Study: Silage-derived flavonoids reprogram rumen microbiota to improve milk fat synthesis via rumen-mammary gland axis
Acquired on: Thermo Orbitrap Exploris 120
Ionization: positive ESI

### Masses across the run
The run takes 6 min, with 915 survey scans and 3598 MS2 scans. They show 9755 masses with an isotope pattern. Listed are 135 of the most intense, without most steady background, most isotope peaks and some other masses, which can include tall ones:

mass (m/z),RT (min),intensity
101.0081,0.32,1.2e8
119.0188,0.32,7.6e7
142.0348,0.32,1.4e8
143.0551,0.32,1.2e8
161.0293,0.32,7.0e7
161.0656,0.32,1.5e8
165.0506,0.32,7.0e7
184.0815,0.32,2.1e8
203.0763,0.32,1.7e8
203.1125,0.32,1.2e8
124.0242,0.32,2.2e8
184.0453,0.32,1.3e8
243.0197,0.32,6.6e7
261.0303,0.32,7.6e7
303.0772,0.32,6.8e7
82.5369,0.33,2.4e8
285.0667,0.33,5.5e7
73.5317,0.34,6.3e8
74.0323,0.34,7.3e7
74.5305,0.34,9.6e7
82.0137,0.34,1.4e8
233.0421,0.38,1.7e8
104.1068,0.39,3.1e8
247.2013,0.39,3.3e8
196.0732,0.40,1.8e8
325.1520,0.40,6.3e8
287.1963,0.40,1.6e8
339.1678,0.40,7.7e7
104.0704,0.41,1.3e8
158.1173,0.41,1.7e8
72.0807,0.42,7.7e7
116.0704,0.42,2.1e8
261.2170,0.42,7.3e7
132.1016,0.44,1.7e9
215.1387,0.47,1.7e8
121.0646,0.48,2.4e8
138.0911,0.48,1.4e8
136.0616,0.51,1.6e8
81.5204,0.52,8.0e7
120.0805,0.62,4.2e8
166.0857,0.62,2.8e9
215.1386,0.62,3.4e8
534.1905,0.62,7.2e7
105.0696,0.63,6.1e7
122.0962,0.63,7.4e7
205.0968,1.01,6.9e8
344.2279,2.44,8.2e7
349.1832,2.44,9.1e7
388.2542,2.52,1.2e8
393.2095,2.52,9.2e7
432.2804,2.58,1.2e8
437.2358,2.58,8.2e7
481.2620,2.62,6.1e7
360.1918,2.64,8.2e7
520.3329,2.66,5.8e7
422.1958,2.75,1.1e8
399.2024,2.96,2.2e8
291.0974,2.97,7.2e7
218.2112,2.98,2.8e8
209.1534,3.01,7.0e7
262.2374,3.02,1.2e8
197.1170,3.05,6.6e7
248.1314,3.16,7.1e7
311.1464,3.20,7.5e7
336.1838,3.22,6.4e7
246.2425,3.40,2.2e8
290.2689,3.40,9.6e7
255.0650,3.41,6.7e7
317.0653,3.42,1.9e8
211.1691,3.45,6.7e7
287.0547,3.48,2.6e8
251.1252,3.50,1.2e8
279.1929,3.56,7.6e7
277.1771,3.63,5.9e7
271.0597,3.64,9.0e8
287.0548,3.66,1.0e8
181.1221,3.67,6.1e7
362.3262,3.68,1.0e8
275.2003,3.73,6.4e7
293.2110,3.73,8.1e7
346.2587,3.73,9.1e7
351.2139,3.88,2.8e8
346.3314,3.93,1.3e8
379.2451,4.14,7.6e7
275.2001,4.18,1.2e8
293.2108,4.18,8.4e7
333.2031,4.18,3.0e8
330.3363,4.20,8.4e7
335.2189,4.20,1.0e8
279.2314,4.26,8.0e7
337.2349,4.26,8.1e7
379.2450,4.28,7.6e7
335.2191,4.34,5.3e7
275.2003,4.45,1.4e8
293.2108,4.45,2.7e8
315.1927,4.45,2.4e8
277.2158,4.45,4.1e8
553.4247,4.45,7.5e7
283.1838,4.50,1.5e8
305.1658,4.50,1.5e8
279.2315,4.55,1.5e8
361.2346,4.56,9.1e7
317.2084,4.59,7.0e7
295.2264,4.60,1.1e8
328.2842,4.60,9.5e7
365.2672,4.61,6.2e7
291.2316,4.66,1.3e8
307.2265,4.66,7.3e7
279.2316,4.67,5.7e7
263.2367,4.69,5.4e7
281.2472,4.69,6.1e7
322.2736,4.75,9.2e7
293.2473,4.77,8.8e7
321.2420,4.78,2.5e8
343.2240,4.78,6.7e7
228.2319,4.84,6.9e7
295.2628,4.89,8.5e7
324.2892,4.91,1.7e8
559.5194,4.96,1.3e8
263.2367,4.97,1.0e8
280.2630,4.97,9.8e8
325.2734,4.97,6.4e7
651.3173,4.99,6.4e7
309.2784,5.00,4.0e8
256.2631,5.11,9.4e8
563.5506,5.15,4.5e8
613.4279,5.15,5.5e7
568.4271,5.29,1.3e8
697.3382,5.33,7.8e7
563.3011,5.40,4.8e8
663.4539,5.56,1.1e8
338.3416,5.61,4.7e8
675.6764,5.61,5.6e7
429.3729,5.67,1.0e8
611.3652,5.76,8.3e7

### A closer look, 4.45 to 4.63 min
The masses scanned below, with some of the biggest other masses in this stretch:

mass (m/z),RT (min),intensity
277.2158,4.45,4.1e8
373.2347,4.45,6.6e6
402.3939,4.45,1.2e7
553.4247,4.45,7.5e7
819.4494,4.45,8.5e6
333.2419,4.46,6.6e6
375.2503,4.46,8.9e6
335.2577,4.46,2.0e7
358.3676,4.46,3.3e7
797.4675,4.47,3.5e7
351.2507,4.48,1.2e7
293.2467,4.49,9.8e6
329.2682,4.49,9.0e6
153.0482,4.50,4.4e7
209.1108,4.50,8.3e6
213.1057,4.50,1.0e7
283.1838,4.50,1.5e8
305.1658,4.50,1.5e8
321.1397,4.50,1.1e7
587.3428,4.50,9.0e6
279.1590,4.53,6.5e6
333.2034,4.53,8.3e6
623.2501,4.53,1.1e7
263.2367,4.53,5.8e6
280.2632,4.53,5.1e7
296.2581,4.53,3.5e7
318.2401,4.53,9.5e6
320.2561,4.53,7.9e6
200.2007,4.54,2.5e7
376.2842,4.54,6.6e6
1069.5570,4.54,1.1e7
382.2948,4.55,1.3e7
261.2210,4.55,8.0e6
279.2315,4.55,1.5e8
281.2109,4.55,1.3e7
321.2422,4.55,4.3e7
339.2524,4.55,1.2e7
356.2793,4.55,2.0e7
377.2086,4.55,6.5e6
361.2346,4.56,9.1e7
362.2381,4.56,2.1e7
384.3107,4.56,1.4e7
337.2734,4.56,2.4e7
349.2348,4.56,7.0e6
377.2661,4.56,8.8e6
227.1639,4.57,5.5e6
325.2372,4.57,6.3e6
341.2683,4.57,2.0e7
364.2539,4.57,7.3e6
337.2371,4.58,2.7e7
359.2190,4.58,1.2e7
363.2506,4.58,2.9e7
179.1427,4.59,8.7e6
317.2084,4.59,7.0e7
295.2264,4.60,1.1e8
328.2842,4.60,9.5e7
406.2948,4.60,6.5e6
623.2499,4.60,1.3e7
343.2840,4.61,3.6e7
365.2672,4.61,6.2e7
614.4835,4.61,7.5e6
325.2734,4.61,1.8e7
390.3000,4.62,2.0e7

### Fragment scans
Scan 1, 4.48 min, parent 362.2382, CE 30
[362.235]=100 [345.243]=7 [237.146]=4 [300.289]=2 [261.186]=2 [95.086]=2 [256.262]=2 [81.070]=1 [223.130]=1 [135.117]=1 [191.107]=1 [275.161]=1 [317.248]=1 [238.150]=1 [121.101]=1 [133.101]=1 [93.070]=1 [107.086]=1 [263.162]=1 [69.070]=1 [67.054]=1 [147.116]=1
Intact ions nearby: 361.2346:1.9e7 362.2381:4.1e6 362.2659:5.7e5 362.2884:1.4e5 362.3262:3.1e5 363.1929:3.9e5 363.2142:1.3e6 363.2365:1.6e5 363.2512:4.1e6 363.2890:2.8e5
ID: Ion formula C20H34NaO4+; adduct and structure open. The selected precursor is its M+1 isotope peak.

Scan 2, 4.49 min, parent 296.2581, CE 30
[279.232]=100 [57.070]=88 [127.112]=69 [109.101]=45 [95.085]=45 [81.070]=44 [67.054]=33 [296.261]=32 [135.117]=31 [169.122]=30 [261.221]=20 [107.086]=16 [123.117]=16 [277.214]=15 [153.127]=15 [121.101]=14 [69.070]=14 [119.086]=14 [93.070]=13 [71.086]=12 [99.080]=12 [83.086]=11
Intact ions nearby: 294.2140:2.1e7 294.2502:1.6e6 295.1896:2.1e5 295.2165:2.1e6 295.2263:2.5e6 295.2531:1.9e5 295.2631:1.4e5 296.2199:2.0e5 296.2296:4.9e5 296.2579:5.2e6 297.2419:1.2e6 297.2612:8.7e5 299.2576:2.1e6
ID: Ion formula C18H34NO2+; adduct and structure open.
Annotated peaks:
296.261 C18H34NO2+ precursor
279.232 C18H31O2+ (loss of NH3)
261.221 C18H29O+ (loss of H2O + NH3)
169.122 C10H17O2+ (loss of C8H17N)
153.127 C10H17O+ (loss of C8H17NO)
135.117 C10H15+ (loss of C8H19NO2)
127.112 C8H15O+ (loss of C10H19NO)
123.117 C9H15+ (loss of C9H19NO2)
121.101 C9H13+ (loss of C9H21NO2)
119.086 C9H11+
109.101 C8H13+ (loss of C10H21NO2)
107.086 C8H11+ (loss of C10H23NO2)
99.080 C6H11O+ (loss of C12H23NO)
95.085 C7H11+
93.070 C7H9+
83.086 C6H11+
81.070 C6H9+
71.086 C5H11+
69.070 C5H9+
67.054 C5H7+
57.070 C4H9+

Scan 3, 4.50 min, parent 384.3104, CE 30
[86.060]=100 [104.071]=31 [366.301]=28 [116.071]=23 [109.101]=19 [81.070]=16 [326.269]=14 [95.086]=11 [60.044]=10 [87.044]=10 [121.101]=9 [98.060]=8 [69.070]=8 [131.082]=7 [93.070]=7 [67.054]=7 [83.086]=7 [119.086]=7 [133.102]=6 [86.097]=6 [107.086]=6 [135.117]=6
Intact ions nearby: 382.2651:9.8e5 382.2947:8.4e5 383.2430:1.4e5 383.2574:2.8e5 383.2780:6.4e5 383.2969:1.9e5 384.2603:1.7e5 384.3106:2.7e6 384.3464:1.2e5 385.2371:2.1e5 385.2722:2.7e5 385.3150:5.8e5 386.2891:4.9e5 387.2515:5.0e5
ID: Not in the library, but it fragments like FA 18:2 amide of gamma-aminobutyric acid offset by +18.0106 = +H2O. 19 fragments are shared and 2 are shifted. That gives C22H42NO4+. The scaffold is a hypothesis.
Annotated peaks:
366.301 C22H40NO3+ (loss of H2O)
135.117 C10H15+
133.102 C10H13+
121.101 C9H13+
119.086 C9H11+
109.101 C8H13+
107.086 C8H11+
104.071 C4H10NO2+
95.086 C7H11+
93.070 C7H9+
87.044 C4H7O2+
86.060 C4H8NO+
83.086 C6H11+
81.070 C6H9+

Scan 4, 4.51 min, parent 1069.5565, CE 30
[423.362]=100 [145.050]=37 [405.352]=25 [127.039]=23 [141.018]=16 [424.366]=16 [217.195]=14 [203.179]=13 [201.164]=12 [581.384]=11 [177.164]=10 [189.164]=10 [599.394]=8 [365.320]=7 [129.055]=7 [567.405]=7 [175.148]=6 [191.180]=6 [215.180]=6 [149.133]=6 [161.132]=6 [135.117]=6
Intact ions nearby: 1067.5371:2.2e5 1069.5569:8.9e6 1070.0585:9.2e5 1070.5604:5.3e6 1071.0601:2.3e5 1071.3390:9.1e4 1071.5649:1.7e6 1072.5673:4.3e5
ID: Tentatively Soyasaponin bg, CC1=C(O)C(=O)CC(OC2CC(C)(C)CC3C4=CCC5C6(C)CCC(OC7OC(C(=O)O)C(O)C(O)C7OC7OC(CO)C(O)C(O)C7OC7OC(C)C(O)C(O)C7O)C(C)(CO)C6CCC5(C)C4(C)CCC23C)O1 or a related isomer (C54H84O21, [M+H]+).
Annotated peaks:
599.394 C36H55O7+
423.362 C30H47O+
405.352 C30H45+
365.320 C27H41+
217.195 C16H25+
215.180 C16H23+
203.179 C15H23+
201.164 C15H21+
191.180 C14H23+
189.164 C14H21+
177.164 C13H21+
175.148 C13H19+
161.132 C12H17+
149.133 C11H17+
145.050 C6H9O4+
141.018 C6H5O4+
135.117 C10H15+
129.055 C6H9O3+
127.039 C6H7O3+

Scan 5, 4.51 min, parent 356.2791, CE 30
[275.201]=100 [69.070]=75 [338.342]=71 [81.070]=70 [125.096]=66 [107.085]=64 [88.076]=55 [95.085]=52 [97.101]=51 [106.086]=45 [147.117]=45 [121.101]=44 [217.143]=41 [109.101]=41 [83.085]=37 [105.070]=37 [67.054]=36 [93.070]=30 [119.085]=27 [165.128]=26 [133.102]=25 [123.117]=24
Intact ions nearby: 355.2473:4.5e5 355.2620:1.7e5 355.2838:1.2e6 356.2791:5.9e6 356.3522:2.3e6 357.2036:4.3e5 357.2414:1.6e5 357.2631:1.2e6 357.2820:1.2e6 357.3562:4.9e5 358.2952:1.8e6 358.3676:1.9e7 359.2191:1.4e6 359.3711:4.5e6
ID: Ion formula C20H38NO4+; adduct and structure open.
Annotated peaks:
275.201 C18H27O2+
217.143 C11H21O4+ (loss of C9H17N)
165.128 C11H17O+ (loss of C9H21NO3)
147.117 C11H15+
133.102 C10H13+
125.096 C8H13O+
123.117 C9H15+
121.101 C9H13+
119.085 C9H11+
109.101 C8H13+
107.085 C8H11+
105.070 C8H9+
97.101 C7H13+
95.085 C7H11+
93.070 C7H9+
83.085 C6H11+
81.070 C6H9+
69.070 C5H9+
67.054 C5H7+

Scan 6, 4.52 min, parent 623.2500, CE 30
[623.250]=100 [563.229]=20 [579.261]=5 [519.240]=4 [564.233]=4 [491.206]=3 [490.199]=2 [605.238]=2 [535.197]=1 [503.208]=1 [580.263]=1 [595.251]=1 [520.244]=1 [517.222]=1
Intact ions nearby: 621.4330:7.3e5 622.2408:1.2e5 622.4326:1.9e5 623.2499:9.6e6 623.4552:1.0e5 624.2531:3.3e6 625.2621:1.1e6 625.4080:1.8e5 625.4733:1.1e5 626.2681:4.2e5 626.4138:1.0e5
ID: Likely formula C35H34N4O7 ([M+H]+, ion C35H35N4O7+). Class: Tetrapyrroles and derivatives.
Possible structures for C35H34N4O7 [M+H]+ (probability):
0.16 CCC1=C(C)c2cc3nc(cc4[nH]c(c5c6[nH]c(cc1n2)c(C)c6C(=O)OC5=O)C(CCC(=O)OC)C4C)C(C)=C3C=CC(=O)O
0.08 C=CC1=C(C)C2=NC1=CC1=NC(=CC3=NC4=C(C5=NC(=C2)C(C)C5CCC(=O)O)C(O)(C(=O)OC)OC(=O)C4=C3C)C(CC)=C1C (in silico)
0.76 not listed
Annotated peaks:
623.250 C35H35N4O7+ precursor
605.238 C35H33N4O6+ (loss of H2O)
579.261 C34H35N4O5+ (loss of CO2)
563.229 C33H31N4O5+ (loss of C2H4O2)
535.197 C31H27N4O5+ (loss of C4H8O2)

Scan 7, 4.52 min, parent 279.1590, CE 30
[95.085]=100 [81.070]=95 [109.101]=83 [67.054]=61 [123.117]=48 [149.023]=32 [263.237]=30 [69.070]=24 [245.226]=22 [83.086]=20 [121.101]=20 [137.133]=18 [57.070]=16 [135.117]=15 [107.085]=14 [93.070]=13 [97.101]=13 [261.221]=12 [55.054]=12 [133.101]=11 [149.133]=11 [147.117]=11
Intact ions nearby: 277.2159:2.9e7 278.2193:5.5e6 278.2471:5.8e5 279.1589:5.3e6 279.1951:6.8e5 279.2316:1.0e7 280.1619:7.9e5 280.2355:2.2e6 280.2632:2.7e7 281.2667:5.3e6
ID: Likely formula C16H22O4 ([M+H]+, ion C16H23O4+).
Annotated peaks:
149.133 C11H17+ (loss of C5H6O4)
149.023 C8H5O3+ (loss of C8H18O)
147.117 C11H15+ (loss of C5H8O4)
137.133 C10H17+ (loss of C6H6O4)
135.117 C10H15+ (loss of C6H8O4)
133.101 C10H13+ (loss of C6H10O4)
123.117 C9H15+ (loss of C7H8O4)
121.101 C9H13+ (loss of C7H10O4)
109.101 C8H13+ (loss of C8H10O4)
107.085 C8H11+ (loss of C8H12O4)
97.101 C7H13+ (loss of C9H10O4)
95.085 C7H11+ (loss of C9H12O4)
93.070 C7H9+ (loss of C9H14O4)
83.086 C6H11+ (loss of C10H12O4)
81.070 C6H9+ (loss of C10H14O4)
69.070 C5H9+
67.054 C5H7+
57.070 C4H9+
55.054 C4H7+

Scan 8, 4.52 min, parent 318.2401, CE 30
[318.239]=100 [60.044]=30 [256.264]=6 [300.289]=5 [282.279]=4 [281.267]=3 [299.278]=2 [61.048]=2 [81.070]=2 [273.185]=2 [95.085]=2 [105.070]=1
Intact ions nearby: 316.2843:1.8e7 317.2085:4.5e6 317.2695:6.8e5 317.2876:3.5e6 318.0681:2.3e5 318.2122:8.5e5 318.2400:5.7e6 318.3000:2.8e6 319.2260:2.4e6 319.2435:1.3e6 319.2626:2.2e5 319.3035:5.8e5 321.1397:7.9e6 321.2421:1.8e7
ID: Comes out with scan 2, and the two masses fit one molecule, C18H33NO2, as [M+H]+ there and [M+Na]+ here. That would make the ion C18H33NNaO2+.
Annotated peaks:
318.239 C18H33NNaO2+ precursor
105.070 C8H9+
95.085 C7H11+
81.070 C6H9+
60.044 C2H6NO+

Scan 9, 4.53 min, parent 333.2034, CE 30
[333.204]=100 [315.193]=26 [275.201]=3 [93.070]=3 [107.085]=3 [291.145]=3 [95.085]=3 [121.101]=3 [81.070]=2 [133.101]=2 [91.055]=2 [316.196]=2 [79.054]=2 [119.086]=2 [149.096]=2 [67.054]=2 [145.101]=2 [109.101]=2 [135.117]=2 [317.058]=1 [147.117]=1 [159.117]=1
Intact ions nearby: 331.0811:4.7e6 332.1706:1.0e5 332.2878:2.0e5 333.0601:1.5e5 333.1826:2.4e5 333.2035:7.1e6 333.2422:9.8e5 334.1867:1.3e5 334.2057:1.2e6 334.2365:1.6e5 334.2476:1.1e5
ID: Likely formula C18H30O4 ([M+Na]+, ion C18H30NaO4+).
Annotated peaks:
333.204 C18H30NaO4+ precursor
315.193 C18H28NaO3+ (loss of H2O)
275.201 C18H27O2+
159.117 C12H15+
149.096 C10H13O+ (loss of C8H17NaO3)
147.117 C11H15+ (loss of C7H15NaO4)
145.101 C11H13+
135.117 C10H15+ (loss of C8H15NaO4)
133.101 C10H13+
121.101 C9H13+
119.086 C9H11+
109.101 C8H13+
107.085 C8H11+
95.085 C7H11+
93.070 C7H9+
91.055 C7H7+
81.070 C6H9+
79.054 C6H7+
67.054 C5H7+

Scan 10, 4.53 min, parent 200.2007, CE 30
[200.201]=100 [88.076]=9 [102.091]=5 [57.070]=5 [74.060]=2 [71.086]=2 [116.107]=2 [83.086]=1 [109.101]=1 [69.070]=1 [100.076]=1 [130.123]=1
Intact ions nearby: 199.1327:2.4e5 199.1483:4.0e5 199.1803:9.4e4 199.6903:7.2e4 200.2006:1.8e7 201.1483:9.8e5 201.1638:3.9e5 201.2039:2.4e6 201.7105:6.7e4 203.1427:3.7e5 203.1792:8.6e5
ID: [M+H]+ of C12H25NO; probably Dodecanamide, CCCCCCCCCCCC(N)=O or a near isomer. Class: Fatty Acyls.
Annotated peaks:
200.201 C12H26NO+ precursor
130.123 C7H16NO+ (loss of C5H10)
116.107 C6H14NO+ (loss of C6H12)
109.101 C8H13+
102.091 C5H12NO+ (loss of C7H14)
100.076 C5H10NO+ (loss of C7H16)
88.076 C4H10NO+ (loss of C8H16)
83.086 C6H11+ (loss of C6H15NO)
74.060 C3H8NO+ (loss of C9H18)
71.086 C5H11+ (loss of C7H15NO)
69.070 C5H9+ (loss of C7H17NO)
57.070 C4H9+ (loss of C8H17NO)

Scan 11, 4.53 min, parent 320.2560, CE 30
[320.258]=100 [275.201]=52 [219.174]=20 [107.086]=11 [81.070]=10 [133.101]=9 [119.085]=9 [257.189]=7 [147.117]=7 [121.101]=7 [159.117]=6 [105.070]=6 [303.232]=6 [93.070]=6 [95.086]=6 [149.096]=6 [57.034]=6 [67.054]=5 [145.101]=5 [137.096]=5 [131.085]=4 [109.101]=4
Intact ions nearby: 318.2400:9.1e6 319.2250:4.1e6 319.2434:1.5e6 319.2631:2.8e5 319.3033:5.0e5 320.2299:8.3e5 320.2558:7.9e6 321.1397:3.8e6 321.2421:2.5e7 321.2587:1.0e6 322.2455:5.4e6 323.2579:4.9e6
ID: Low-mass fragments fit 119.085 C9H11+, 109.101 C8H13+, 107.086 C8H11+, 105.070 C8H9+, 95.086 C7H11+, 93.070 C7H9+, 81.070 C6H9+, 67.054 C5H7+, 57.034 C3H5O+. No confident formula. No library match.

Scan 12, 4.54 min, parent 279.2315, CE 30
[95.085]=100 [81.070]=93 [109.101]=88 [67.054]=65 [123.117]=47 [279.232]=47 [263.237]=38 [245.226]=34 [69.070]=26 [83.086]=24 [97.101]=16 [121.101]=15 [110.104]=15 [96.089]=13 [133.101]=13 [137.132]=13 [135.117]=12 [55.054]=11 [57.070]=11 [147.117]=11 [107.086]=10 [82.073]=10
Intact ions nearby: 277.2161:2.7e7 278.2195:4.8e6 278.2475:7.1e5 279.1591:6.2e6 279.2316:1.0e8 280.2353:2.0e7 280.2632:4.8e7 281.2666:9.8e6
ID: Elutes with scan 2, and the two masses fit one molecule, C18H33NO2, as [M+H]+ there and [M+H-NH3]+ here. That would make the ion C18H31O2+.
Annotated peaks:
279.232 C18H31O2+ precursor
147.117 C11H15+ (loss of C7H16O2)
137.132 C10H17+ (loss of C8H14O2)
135.117 C10H15+ (loss of C8H16O2)
133.101 C10H13+ (loss of C8H18O2)
123.117 C9H15+ (loss of C9H16O2)
121.101 C9H13+ (loss of C9H18O2)
109.101 C8H13+ (loss of C10H18O2)
107.086 C8H11+ (loss of C10H20O2)
97.101 C7H13+ (loss of C11H18O2)
95.085 C7H11+ (loss of C11H20O2)
83.086 C6H11+ (loss of C12H20O2)
81.070 C6H9+ (loss of C12H22O2)
69.070 C5H9+
67.054 C5H7+
57.070 C4H9+
55.054 C4H7+

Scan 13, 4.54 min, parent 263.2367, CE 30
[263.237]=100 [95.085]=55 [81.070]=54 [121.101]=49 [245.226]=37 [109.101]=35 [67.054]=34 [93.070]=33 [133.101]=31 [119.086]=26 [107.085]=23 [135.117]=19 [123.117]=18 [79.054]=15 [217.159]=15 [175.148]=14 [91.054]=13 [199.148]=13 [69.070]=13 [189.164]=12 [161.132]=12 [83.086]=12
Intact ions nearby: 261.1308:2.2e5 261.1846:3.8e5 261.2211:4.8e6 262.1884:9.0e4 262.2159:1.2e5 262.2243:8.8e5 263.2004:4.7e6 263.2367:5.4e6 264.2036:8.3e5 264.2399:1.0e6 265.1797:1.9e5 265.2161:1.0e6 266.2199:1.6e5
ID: Ion formula C18H31O+; adduct and structure open. Class: Fatty Acyls.
Annotated peaks:
263.237 C18H31O+ precursor
245.226 C18H29+ (loss of H2O)
189.164 C14H21+ (loss of C4H10O)
175.148 C13H19+ (loss of C5H12O)
161.132 C12H17+ (loss of C6H14O)
135.117 C10H15+ (loss of C8H16O)
133.101 C10H13+ (loss of C8H18O)
123.117 C9H15+ (loss of C9H16O)
121.101 C9H13+ (loss of C9H18O)
119.086 C9H11+ (loss of C9H20O)
109.101 C8H13+ (loss of C10H18O)
107.085 C8H11+ (loss of C10H20O)
95.085 C7H11+ (loss of C11H20O)
93.070 C7H9+ (loss of C11H22O)
91.054 C7H7+ (loss of C11H24O)
83.086 C6H11+ (loss of C12H20O)
81.070 C6H9+ (loss of C12H22O)
79.054 C6H7+ (loss of C12H24O)
69.070 C5H9+ (loss of C13H22O)
67.054 C5H7+ (loss of C13H24O)

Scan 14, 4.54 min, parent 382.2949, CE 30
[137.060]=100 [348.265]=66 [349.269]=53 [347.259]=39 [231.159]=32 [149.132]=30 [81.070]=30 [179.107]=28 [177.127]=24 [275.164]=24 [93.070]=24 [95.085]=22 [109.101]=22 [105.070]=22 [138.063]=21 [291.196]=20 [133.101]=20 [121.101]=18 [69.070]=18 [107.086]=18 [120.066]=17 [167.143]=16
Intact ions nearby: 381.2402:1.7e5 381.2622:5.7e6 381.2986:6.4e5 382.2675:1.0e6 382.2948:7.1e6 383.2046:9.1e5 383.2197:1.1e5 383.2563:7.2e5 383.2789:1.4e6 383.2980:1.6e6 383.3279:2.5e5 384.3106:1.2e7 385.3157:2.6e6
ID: Likely formula C22H36O4 ([M+NH4]+, ion C22H40NO4+).
Annotated peaks:
348.265 C22H36O3+•
347.259 C22H35O3+ (loss of H2O + NH3)
231.159 C12H23O4+ (loss of C10H17N)
179.107 C11H15O2+
177.127 C12H17O+
167.143 C11H19O+
149.132 C11H17+
137.060 C8H9O2+
133.101 C10H13+
121.101 C9H13+
109.101 C8H13+
107.086 C8H11+
105.070 C8H9+
95.085 C7H11+
93.070 C7H9+
81.070 C6H9+
69.070 C5H9+

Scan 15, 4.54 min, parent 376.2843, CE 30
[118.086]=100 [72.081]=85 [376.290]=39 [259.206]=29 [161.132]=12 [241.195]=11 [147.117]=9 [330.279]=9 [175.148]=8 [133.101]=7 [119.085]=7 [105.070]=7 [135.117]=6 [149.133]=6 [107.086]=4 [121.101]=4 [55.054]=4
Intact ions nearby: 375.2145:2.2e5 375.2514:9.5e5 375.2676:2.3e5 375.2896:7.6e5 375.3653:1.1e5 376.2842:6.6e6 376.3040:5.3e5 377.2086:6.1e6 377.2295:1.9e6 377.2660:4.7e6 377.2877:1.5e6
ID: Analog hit: FA 18:4 amide of leucine | [M+H]+ | delta -14.0157 | -CH2. (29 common, 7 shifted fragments) Ion C23H38NO3+, neutral C23H37NO3. Likely change: one CH2 fewer (demethylated form or lower homolog).
Annotated peaks:
330.279 C22H36NO+ (loss of CH2O2)
259.206 C18H27O+ (loss of C5H11NO2)
241.195 C18H25+ (loss of C5H13NO3)
175.148 C13H19+
161.132 C12H17+
149.133 C11H17+
147.117 C11H15+
135.117 C10H15+
133.101 C10H13+
121.101 C9H13+
119.085 C9H11+
118.086 C5H12NO2+
107.086 C8H11+
105.070 C8H9+
72.081 C4H10N+
55.054 C4H7+

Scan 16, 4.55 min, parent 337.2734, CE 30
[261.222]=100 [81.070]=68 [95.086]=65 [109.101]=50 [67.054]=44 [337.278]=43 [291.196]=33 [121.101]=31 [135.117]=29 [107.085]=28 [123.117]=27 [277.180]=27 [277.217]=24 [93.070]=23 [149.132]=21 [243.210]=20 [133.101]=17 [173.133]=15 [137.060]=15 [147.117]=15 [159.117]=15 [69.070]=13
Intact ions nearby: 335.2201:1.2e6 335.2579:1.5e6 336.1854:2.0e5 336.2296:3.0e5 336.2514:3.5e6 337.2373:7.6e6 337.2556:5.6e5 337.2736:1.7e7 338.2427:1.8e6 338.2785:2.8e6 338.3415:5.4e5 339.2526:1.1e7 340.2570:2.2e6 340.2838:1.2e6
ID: A weak lead: FA 18:3 ester of propylene glycol, C21H36O3, [M+H]+.
Annotated peaks:
337.278 C21H37O3+ precursor
277.217 C18H29O2+ (loss of C3H8O)
261.222 C18H29O+ (loss of C3H8O2)
243.210 C18H27+
173.133 C13H17+
159.117 C12H15+
149.132 C11H17+ (loss of C10H20O3)
147.117 C11H15+ (loss of C10H22O3)
137.060 C8H9O2+
135.117 C10H15+
133.101 C10H13+
123.117 C9H15+
121.101 C9H13+
109.101 C8H13+
107.085 C8H11+
95.086 C7H11+
93.070 C7H9+
81.070 C6H9+
69.070 C5H9+
67.054 C5H7+

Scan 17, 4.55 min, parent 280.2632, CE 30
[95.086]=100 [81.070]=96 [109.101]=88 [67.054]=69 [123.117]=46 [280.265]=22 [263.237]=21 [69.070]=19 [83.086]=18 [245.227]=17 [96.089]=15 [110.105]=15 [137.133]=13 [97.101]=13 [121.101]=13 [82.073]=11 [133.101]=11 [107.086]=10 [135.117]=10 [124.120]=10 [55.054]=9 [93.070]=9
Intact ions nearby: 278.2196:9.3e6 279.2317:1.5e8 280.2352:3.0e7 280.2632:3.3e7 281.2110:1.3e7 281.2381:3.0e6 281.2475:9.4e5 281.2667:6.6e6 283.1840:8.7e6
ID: Ion formula C18H34NO+; adduct and structure open. Class: Fatty Acyls.
Annotated peaks:
280.265 C18H34NO+ precursor
263.237 C18H31O+ (loss of NH3)
245.227 C18H29+ (loss of H2O + NH3)
137.133 C10H17+ (loss of C8H17NO)
135.117 C10H15+ (loss of C8H19NO)
133.101 C10H13+
123.117 C9H15+ (loss of C9H19NO)
121.101 C9H13+ (loss of C9H21NO)
109.101 C8H13+ (loss of C10H21NO)
107.086 C8H11+ (loss of C10H23NO)
97.101 C7H13+ (loss of C11H21NO)
95.086 C7H11+ (loss of C11H23NO)
93.070 C7H9+ (loss of C11H25NO)
83.086 C6H11+ (loss of C12H23NO)
81.070 C6H9+ (loss of C12H25NO)
69.070 C5H9+
67.054 C5H7+
55.054 C4H7+

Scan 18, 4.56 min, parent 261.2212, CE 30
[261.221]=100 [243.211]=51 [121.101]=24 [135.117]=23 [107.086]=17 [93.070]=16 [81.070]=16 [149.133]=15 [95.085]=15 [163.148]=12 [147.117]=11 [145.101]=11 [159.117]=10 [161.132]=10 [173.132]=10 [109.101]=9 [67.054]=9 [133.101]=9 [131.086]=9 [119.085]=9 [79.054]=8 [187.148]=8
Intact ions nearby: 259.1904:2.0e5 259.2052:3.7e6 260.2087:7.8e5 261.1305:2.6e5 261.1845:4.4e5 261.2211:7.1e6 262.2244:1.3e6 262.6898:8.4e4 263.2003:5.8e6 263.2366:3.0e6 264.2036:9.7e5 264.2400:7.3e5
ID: Ion formula C18H29O+; adduct and structure open. Class: Fatty Acyls.
Annotated peaks:
261.221 C18H29O+ precursor
243.211 C18H27+ (loss of H2O)
187.148 C14H19+ (loss of C4H10O)
173.132 C13H17+ (loss of C5H12O)
163.148 C12H19+ (loss of C6H10O)
161.132 C12H17+ (loss of C6H12O)
159.117 C12H15+ (loss of C6H14O)
149.133 C11H17+ (loss of C7H12O)
147.117 C11H15+ (loss of C7H14O)
145.101 C11H13+ (loss of C7H16O)
135.117 C10H15+ (loss of C8H14O)
133.101 C10H13+ (loss of C8H16O)
131.086 C10H11+ (loss of C8H18O)
121.101 C9H13+ (loss of C9H16O)
119.085 C9H11+ (loss of C9H18O)
109.101 C8H13+ (loss of C10H16O)
107.086 C8H11+ (loss of C10H18O)
95.085 C7H11+ (loss of C11H18O)
93.070 C7H9+ (loss of C11H20O)
81.070 C6H9+ (loss of C12H20O)
79.054 C6H7+ (loss of C12H22O)
67.054 C5H7+ (loss of C13H22O)

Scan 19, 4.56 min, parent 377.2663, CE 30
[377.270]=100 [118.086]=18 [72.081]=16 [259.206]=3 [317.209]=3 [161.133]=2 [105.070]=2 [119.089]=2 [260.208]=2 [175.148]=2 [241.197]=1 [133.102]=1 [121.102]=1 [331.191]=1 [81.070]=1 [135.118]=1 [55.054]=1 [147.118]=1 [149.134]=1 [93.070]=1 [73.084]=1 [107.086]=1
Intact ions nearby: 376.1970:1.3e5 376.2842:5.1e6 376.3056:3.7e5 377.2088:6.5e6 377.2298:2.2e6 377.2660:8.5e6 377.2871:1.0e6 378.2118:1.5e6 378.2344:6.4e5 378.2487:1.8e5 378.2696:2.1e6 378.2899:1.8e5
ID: Low-mass fragments fit 161.133 C12H17+, 135.118 C10H15+, 121.102 C9H13+, 118.086 C5H12NO2+, 107.086 C8H11+, 105.070 C8H9+, 93.070 C7H9+, 81.070 C6H9+, 72.081 C4H10N+, 55.054 C4H7+. No confident formula. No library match. The spectrum may be mixed.

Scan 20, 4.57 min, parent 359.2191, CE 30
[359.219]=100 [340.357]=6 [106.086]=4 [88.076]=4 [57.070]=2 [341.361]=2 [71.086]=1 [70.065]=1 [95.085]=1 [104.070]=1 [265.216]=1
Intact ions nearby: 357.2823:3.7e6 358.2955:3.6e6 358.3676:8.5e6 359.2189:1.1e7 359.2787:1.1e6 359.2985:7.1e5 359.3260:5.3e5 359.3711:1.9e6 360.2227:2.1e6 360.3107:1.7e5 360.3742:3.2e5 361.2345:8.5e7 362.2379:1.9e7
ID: Low-mass fragments fit 106.086 C4H12NO2+, 104.070 C4H10NO2+, 95.085 C7H11+, 88.076 C4H10NO+, 71.086 C5H11+, 70.065 C4H8N+, 57.070 C4H9+. Possible markers: 70.065 (proline immonium). No confident formula. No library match.

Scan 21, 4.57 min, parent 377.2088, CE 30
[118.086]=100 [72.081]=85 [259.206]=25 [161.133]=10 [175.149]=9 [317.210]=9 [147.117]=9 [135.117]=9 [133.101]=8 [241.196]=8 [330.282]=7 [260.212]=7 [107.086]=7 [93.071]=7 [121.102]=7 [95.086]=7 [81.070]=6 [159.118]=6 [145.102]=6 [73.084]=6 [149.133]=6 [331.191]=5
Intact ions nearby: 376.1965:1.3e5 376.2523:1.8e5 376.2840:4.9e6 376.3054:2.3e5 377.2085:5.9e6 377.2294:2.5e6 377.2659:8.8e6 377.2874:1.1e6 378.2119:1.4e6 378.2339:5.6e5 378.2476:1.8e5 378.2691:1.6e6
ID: Appears at about the same time as scan 5, and together they fit one molecule, C20H34O4, as [M+NH4]+ there and [M+K]+ here. So this ion is probably C20H34KO4+.

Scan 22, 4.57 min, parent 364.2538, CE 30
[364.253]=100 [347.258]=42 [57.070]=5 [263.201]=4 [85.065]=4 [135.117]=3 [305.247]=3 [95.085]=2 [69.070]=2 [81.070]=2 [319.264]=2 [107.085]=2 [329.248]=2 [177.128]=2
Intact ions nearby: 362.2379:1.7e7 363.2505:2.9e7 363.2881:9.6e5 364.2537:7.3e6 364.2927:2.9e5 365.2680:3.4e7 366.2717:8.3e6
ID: Low-mass fragments fit 135.117 C10H15+, 95.085 C7H11+, 85.065 C5H9O+, 81.070 C6H9+, 69.070 C5H9+, 57.070 C4H9+. No confident formula. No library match.

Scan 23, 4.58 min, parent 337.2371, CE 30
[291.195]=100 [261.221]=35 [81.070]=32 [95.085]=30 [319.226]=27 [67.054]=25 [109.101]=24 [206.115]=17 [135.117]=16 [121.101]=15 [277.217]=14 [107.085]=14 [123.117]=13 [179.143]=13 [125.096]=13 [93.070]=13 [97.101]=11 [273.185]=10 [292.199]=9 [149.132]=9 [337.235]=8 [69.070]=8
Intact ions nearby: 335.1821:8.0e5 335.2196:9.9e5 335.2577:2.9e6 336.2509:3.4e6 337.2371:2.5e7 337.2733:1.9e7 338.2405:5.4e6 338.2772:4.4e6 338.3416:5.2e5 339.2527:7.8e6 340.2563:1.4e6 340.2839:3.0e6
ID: Ion formula C20H33O4+; adduct and structure open.
Annotated peaks:
337.235 C20H33O4+ precursor
319.226 C20H31O3+ (loss of H2O)
291.195 C18H27O3+ (loss of C2H6O)
277.217 C18H29O2+ (loss of C2H4O2)
273.185 C18H25O2+
261.221 C18H29O+ (loss of C2H4O3)
179.143 C12H19O+ (loss of C8H14O3)
149.132 C11H17+ (loss of C9H16O4)
135.117 C10H15+
125.096 C8H13O+
123.117 C9H15+
121.101 C9H13+
109.101 C8H13+
107.085 C8H11+
97.101 C7H13+
95.085 C7H11+
93.070 C7H9+
81.070 C6H9+
69.070 C5H9+
67.054 C5H7+

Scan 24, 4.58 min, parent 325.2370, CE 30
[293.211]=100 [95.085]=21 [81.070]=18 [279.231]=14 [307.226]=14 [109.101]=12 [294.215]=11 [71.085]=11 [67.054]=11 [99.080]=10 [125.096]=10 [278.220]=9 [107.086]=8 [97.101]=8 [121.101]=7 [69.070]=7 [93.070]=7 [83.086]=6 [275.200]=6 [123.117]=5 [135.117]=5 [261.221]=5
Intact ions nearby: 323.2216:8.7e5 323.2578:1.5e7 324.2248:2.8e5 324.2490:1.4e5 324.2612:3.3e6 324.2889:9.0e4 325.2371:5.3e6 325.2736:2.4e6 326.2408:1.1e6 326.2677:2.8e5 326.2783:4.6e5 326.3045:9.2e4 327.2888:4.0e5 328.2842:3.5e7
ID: A weak lead: FA 18:3;O2 methyl ester, C19H32O4, [M+H]+.
Annotated peaks:
307.226 C19H31O3+ (loss of H2O)
293.211 C18H29O3+ (loss of CH4O)
279.231 C18H31O2+ (loss of CH2O2)
275.200 C18H27O2+
261.221 C18H29O+ (loss of CH2O2 + H2O)
135.117 C10H15+ (loss of C9H18O4)
125.096 C8H13O+
123.117 C9H15+
121.101 C9H13+
109.101 C8H13+
107.086 C8H11+
99.080 C6H11O+
97.101 C7H13+
95.085 C7H11+
93.070 C7H9+
83.086 C6H11+
81.070 C6H9+
71.085 C5H11+
69.070 C5H9+
67.054 C5H7+

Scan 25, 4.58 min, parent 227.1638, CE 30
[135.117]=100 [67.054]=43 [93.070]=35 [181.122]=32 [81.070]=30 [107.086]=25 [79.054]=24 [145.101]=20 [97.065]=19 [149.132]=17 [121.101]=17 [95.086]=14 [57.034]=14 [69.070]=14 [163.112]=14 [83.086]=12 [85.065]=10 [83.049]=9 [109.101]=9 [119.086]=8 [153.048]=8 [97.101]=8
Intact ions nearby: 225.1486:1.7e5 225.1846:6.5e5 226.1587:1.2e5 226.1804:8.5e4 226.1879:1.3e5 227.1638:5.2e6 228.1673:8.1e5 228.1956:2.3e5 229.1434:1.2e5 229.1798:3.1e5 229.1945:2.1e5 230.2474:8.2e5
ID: A weak lead: FA 11:2;O ethyl ester, C13H22O3, [M+H]+.
Annotated peaks:
181.122 C11H17O2+ (loss of C2H6O)
163.112 C11H15O+
149.132 C11H17+ (loss of C2H6O3)
145.101 C11H13+
135.117 C10H15+ (loss of C3H8O3)
121.101 C9H13+ (loss of C4H10O3)
119.086 C9H11+
109.101 C8H13+ (loss of C5H10O3)
107.086 C8H11+ (loss of C5H12O3)
97.101 C7H13+ (loss of C6H10O3)
97.065 C6H9O+ (loss of C7H14O2)
95.086 C7H11+ (loss of C6H12O3)
93.070 C7H9+ (loss of C6H14O3)
85.065 C5H9O+ (loss of C8H14O2)
83.086 C6H11+ (loss of C7H12O3)
83.049 C5H7O+ (loss of C8H16O2)
81.070 C6H9+ (loss of C7H14O3)
79.054 C6H7+ (loss of C7H16O3)
69.070 C5H9+ (loss of C8H14O3)
67.054 C5H7+ (loss of C8H16O3)
57.034 C3H5O+ (loss of C10H18O2)

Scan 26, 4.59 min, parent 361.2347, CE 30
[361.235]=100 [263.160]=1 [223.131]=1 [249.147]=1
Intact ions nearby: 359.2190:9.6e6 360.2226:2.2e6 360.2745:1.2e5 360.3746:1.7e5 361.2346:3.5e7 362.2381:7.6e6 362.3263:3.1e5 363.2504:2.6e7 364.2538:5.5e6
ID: Elutes with scan 5, and the two masses fit one molecule, C20H34O4, as [M+NH4]+ there and [M+Na]+ here. That would make the ion C20H34NaO4+.
Annotated peaks:
361.235 C20H34NaO4+ precursor
249.147 C13H22NaO3+ (loss of C7H12O)
223.131 C11H20NaO3+ (loss of C9H14O)

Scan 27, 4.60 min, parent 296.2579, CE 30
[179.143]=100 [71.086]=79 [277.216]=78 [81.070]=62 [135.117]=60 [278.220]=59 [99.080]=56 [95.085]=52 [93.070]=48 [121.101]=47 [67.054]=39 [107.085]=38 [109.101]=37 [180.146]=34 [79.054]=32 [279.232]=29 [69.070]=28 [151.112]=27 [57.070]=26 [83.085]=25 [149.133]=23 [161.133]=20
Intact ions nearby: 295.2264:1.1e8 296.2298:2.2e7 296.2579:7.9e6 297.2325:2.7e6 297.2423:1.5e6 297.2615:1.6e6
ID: Likely formula C18H30O2 ([M+NH4]+, ion C18H34NO2+). The spectrum may be mixed.
Annotated peaks:
279.232 C18H31O2+ (loss of NH3)
179.143 C12H19O+ (loss of C6H15NO)
161.133 C12H17+
151.112 C10H15O+ (loss of C8H19NO)
149.133 C11H17+ (loss of C7H17NO2)
135.117 C10H15+ (loss of C8H19NO2)
121.101 C9H13+ (loss of C9H21NO2)
109.101 C8H13+ (loss of C10H21NO2)
107.085 C8H11+ (loss of C10H23NO2)
99.080 C6H11O+ (loss of C12H23NO)
95.085 C7H11+
93.070 C7H9+
83.085 C6H11+
81.070 C6H9+
79.054 C6H7+
71.086 C5H11+
69.070 C5H9+
67.054 C5H7+
57.070 C4H9+

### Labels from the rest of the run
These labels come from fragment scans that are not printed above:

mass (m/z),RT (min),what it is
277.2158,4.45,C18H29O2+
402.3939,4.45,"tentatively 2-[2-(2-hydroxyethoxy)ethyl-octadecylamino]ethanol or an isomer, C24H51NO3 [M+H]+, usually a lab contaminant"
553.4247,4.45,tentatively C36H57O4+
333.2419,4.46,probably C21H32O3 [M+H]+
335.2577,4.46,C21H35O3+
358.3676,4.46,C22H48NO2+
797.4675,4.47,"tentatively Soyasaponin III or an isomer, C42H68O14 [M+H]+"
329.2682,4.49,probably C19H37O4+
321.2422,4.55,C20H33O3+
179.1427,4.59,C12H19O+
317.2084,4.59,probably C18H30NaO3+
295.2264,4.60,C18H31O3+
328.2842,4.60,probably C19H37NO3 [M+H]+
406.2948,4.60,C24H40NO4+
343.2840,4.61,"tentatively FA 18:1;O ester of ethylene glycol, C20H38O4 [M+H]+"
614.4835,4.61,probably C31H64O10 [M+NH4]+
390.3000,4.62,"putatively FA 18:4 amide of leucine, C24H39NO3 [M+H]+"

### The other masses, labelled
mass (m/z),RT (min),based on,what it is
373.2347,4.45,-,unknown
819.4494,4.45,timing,probably [M+Na]+ of the molecule that gives 797.4675 (tentatively Soyasaponin III or an isomer)
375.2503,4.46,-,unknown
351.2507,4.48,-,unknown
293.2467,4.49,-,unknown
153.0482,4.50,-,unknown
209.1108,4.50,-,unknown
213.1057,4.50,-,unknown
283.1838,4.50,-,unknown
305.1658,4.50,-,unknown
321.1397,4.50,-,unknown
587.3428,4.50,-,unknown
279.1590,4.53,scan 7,probably C16H22O4 [M+H]+
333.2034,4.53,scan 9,probably C18H30O4 [M+Na]+
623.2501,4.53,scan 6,probably C35H34N4O7 [M+H]+
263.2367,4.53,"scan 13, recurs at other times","C18H31O+ (perhaps background, or a peak's tail)"
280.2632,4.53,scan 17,C18H34NO+
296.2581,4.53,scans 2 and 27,probably C18H30O2 [M+NH4]+ (the spectrum may be mixed)
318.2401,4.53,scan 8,probably C18H33NNaO2+
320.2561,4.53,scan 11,unknown
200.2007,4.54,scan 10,"likely Dodecanamide or an isomer, C12H25NO [M+H]+, usually a lab contaminant"
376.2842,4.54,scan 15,probably C23H37NO3 [M+H]+
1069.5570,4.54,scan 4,"tentatively Soyasaponin bg or an isomer, C54H84O21 [M+H]+"
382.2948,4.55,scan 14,probably C22H36O4 [M+NH4]+
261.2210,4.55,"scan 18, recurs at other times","C18H29O+ (perhaps background, or a peak's tail)"
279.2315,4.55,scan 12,C18H31O2+
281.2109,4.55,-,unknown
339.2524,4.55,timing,probably [M+H]+ of the molecule that gives 361.2346 (C20H34O4)
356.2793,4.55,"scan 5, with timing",probably [M+NH4]+ of the molecule that gives 361.2346 (C20H34O4)
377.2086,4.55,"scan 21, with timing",probably [M+K]+ of the molecule that gives 361.2346 (C20H34O4)
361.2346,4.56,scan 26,probably C20H34O4 [M+Na]+
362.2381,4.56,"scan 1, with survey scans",probably an isotope peak of 361.2346
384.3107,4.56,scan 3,C22H42NO4+
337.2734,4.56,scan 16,"tentatively FA 18:3 ester of propylene glycol, C21H36O3 [M+H]+"
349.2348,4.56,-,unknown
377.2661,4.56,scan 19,unknown
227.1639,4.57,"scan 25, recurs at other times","tentatively FA 11:2;O ethyl ester, C13H22O3 [M+H]+ (perhaps background, or a peak's tail)"
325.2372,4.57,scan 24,"tentatively FA 18:3;O2 methyl ester, C19H32O4 [M+H]+"
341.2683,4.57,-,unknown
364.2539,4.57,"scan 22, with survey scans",probably an isotope peak of 363.2506
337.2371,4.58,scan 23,C20H33O4+
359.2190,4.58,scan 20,unknown
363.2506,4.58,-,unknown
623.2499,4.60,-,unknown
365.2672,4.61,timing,probably [M+Na]+ of the molecule that gives 343.2840 (tentatively FA 18:1;O ester of ethylene glycol)
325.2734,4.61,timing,probably [M+H-H2O]+ of the molecule that gives 343.2840 (tentatively FA 18:1;O ester of ethylene glycol)

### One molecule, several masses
- At 4.47 min, 2 masses probably come from one molecule, tentatively Soyasaponin III or an isomer (C42H68O14): 797.4675 [M+H]+ and 819.4494 [M+Na]+.
- At 4.56 min, 4 masses probably come from one molecule, C20H34O4: 361.2346 [M+Na]+, 339.2524 [M+H]+, 356.2793 [M+NH4]+ and 377.2086 [M+K]+.
- At 4.61 min, 3 masses probably come from one molecule, tentatively FA 18:1;O ester of ethylene glycol (C20H38O4): 343.2840 [M+H]+, 365.2672 [M+Na]+ and 325.2734 [M+H-H2O]+.